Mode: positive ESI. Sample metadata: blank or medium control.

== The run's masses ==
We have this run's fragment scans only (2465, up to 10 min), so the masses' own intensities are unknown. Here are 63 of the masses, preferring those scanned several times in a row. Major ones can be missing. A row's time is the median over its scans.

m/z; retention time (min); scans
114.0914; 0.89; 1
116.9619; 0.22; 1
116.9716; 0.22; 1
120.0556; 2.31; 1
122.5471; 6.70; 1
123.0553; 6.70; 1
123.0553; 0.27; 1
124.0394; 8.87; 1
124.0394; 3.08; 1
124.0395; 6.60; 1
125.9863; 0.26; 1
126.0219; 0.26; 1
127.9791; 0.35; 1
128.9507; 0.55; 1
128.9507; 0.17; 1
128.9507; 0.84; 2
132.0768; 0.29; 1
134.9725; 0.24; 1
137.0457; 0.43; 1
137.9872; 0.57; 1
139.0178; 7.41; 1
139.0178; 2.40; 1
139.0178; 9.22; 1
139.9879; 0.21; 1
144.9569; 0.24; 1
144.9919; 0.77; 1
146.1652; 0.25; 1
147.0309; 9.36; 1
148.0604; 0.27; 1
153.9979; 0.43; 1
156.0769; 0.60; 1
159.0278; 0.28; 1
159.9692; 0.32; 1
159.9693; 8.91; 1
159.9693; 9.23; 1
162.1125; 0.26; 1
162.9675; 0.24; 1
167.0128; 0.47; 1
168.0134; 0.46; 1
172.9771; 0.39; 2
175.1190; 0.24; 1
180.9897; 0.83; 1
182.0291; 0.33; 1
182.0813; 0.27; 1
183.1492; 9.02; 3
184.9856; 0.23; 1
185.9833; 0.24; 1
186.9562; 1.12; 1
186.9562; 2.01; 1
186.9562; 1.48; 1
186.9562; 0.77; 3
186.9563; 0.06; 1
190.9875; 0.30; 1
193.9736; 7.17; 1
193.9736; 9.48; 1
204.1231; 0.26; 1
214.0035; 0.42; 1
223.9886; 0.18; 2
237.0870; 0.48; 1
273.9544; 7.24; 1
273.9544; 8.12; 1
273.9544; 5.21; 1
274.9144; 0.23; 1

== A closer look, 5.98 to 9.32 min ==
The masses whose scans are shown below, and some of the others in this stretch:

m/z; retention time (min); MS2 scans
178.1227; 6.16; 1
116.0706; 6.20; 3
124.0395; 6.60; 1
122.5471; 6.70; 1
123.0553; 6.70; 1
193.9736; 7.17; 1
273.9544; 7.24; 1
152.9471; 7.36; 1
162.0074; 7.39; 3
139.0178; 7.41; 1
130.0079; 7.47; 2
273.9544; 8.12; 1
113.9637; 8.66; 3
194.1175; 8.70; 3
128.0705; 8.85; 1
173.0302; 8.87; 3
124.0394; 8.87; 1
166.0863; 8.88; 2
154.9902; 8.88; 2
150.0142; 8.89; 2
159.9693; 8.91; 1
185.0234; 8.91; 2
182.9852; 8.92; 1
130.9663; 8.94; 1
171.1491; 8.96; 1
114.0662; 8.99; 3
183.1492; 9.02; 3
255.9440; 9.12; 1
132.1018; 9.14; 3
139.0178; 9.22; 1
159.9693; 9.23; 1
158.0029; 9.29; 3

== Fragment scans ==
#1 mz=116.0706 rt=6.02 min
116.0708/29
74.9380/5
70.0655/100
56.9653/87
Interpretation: Best structure, with high confidence: Proline, O=C(O)C1CCCN1 (C5H9NO2, [M+H]+).
Peaks:
116.0708 C5H10NO2+ precursor
70.0655 C4H8N+ pyrrolinium (proline/pyrrolidine immonium)
Ranked candidates for C5H9NO2 [M+H]+:
93% Proline, O=C(O)C1CCCN1
7% none of these

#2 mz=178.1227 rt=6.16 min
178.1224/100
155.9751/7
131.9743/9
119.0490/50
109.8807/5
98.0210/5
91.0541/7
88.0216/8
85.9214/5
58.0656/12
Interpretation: Composition C11H16NO+; not identified further.
Peaks:
178.1224 C11H16NO+ precursor
119.0490 C8H7O+ (loss of C3H9N)
91.0541 C7H7+ (loss of C4H9NO)
58.0656 C3H8N+ (loss of C8H8O)
Ranked candidates for C11H16NO [M]+:
23% trimethyl(phenacyl)azanium, C[N+](C)(C)CC(=O)c1ccccc1
18% (3-formylphenyl)methyl-trimethylazanium, C[N+](C)(C)Cc1cccc(C=O)c1
17% (2-formylphenyl)methyl-trimethylazanium, C[N+](C)(C)Cc1ccccc1C=O
4% (4-formylphenyl)methyl-trimethylazanium, C[N+](C)(C)Cc1ccc(C=O)cc1
38% none of these

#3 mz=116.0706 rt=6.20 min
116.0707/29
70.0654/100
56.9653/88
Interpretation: Best structure, with high confidence: Proline, O=C(O)C1CCCN1 (C5H9NO2, [M+H]+). Class: Carboxylic acids and derivatives.
Peaks:
116.0707 C5H10NO2+ precursor
70.0654 C4H8N+ pyrrolinium (proline/pyrrolidine immonium)
Ranked candidates for C5H9NO2 [M+H]+:
93% Proline, O=C(O)C1CCCN1
7% none of these

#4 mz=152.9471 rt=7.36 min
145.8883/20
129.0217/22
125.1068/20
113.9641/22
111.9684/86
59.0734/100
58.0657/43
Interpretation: No confident match or formula.

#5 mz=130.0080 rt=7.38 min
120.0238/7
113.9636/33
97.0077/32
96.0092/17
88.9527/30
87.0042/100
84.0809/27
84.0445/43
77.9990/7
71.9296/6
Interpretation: No annotation.

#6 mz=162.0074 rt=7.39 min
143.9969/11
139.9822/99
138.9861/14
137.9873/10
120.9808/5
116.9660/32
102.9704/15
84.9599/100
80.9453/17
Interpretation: Likely inorganic or metal-containing ion.

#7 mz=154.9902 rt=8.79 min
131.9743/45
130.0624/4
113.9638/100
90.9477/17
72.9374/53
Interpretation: Likely inorganic or metal-containing ion.

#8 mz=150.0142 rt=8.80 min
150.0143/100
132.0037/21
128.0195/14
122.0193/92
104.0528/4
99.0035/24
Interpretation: Losses from the precursor: H2O to 132.0037, CO to 122.0193.

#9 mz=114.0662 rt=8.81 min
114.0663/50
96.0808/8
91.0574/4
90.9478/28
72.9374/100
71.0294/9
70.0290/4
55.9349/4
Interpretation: Best ion formula, uncertain: C4H8N3O+. Much of the strong signal is not assigned to this ion.

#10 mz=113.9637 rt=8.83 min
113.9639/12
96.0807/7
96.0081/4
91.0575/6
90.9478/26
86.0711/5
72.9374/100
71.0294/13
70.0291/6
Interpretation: Probably not a sample metabolite as such: iron adduct ion, FeC2H4NO+.

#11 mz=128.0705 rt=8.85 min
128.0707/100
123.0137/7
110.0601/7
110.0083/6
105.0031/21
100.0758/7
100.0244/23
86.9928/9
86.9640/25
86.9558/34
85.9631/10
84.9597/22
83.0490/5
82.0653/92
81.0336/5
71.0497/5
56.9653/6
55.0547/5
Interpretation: Composition C6H10NO2+; not identified further.

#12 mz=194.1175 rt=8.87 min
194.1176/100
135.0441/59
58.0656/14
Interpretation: [M]+ of C11H16NO2; best candidate, uncertain: (4-carboxyphenyl)methyl-trimethylazanium, C[N+](C)(C)Cc1ccc(C(=O)O)cc1.
Peaks:
194.1176 C11H16NO2+ precursor
135.0441 C8H7O2+ (loss of C3H9N)
58.0656 C3H8N+ (loss of C8H8O2)
Ranked candidates for C11H16NO2 [M]+:
58% (4-carboxyphenyl)methyl-trimethylazanium, C[N+](C)(C)Cc1ccc(C(=O)O)cc1
6% (3-carboxyphenyl)methyl-trimethylazanium, C[N+](C)(C)Cc1cccc(C(=O)O)c1
36% none of these

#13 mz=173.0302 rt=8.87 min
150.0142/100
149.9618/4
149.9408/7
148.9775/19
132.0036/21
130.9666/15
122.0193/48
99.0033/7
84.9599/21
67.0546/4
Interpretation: Likely inorganic or metal-containing ion. A better scan would help confirm this.

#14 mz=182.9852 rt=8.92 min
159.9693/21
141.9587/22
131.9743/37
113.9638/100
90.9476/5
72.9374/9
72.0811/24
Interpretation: Probably not a sample metabolite as such: iron adduct ion, FeC5H7N2O2+.

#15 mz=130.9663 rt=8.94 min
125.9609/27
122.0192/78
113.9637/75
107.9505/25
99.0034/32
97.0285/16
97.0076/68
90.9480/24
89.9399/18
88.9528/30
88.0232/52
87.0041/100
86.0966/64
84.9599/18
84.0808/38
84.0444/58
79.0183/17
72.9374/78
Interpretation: Probably not a sample metabolite as such: iron adduct ion, FeC2H5NO2+.

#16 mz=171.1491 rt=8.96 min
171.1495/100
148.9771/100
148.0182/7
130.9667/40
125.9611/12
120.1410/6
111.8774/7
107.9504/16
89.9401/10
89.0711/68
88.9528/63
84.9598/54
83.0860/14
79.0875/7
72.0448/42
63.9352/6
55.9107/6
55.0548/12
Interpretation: Best ion formula, uncertain: C9H19N2O+. A better scan would help confirm this. Much of the strong signal is not assigned to this ion.

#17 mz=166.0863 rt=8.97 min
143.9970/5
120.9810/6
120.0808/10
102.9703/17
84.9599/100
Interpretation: Composition C9H12NO2+; not identified further. Much of the strong signal is not assigned to this ion.

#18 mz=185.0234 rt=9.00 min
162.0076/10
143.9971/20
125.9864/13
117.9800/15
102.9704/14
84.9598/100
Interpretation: Probably not a sample metabolite as such: calcium adduct ion, CaC5H9N2O3+.

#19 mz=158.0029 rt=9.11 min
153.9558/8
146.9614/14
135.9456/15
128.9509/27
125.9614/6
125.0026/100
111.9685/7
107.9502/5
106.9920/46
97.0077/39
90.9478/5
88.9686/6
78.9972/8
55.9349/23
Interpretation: Likely inorganic or metal-containing ion. A better scan would help confirm this.

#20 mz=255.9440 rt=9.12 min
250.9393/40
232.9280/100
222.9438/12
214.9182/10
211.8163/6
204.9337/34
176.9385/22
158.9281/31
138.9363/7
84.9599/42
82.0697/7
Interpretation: Likely inorganic or metal-containing ion.

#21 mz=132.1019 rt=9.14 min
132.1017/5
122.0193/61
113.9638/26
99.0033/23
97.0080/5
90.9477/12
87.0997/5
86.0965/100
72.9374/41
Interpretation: Ion C6H14NO2+, likely [M+H]+ of C6H13NO2; structure open. Much of the strong signal is not assigned to this ion.

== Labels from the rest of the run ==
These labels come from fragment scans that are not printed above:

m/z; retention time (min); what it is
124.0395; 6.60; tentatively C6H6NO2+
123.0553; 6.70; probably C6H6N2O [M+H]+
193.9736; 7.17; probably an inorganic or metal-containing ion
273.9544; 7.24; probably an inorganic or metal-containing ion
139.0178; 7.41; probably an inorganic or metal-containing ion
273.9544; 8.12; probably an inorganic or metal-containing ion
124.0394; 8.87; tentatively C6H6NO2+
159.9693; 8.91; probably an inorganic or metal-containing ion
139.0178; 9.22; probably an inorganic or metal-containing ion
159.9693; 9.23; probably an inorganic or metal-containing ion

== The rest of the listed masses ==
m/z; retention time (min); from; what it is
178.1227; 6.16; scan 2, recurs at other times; C11H16NO+ (perhaps background, or a peak's tail)
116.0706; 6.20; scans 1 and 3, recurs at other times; Proline, C5H9NO2 [M+H]+ (perhaps background, or a peak's tail)
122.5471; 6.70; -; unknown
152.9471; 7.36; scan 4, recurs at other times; unknown (perhaps background, or a peak's tail)
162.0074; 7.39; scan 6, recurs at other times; probably an inorganic or metal-containing ion (perhaps background, or a peak's tail)
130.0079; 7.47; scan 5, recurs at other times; unknown (perhaps background, or a peak's tail)
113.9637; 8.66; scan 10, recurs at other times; probably an iron adduct ion (perhaps background, or a peak's tail)
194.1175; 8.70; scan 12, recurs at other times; tentatively (4-carboxyphenyl)methyl-trimethylazanium, C11H16NO2 [M]+, usually a lab contaminant (perhaps background, or a peak's tail)
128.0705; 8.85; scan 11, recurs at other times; probably C6H10NO2+ (perhaps background, or a peak's tail)
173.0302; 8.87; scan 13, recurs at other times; probably an inorganic or metal-containing ion (perhaps background, or a peak's tail)
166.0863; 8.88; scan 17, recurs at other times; probably C9H12NO2+ (the spectrum may be mixed) (perhaps background, or a peak's tail)
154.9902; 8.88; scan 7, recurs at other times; probably an inorganic or metal-containing ion (perhaps background, or a peak's tail)
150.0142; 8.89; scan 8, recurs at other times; unknown (perhaps background, or a peak's tail)
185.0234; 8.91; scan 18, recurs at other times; probably a calcium adduct ion (perhaps background, or a peak's tail)
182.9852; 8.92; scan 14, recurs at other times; probably an iron adduct ion (perhaps background, or a peak's tail)
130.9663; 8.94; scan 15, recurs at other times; probably an iron adduct ion (perhaps background, or a peak's tail)
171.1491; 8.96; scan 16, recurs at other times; tentatively C9H19N2O+ (the spectrum may be mixed) (perhaps background, or a peak's tail)
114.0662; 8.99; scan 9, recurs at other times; tentatively C4H8N3O+ (the spectrum may be mixed) (perhaps background, or a peak's tail)
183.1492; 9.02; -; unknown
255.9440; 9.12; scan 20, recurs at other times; probably an inorganic or metal-containing ion (perhaps background, or a peak's tail)
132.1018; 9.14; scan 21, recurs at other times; probably C6H13NO2 [M+H]+ (the spectrum may be mixed) (perhaps background, or a peak's tail)
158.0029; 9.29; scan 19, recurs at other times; probably an inorganic or metal-containing ion (perhaps background, or a peak's tail)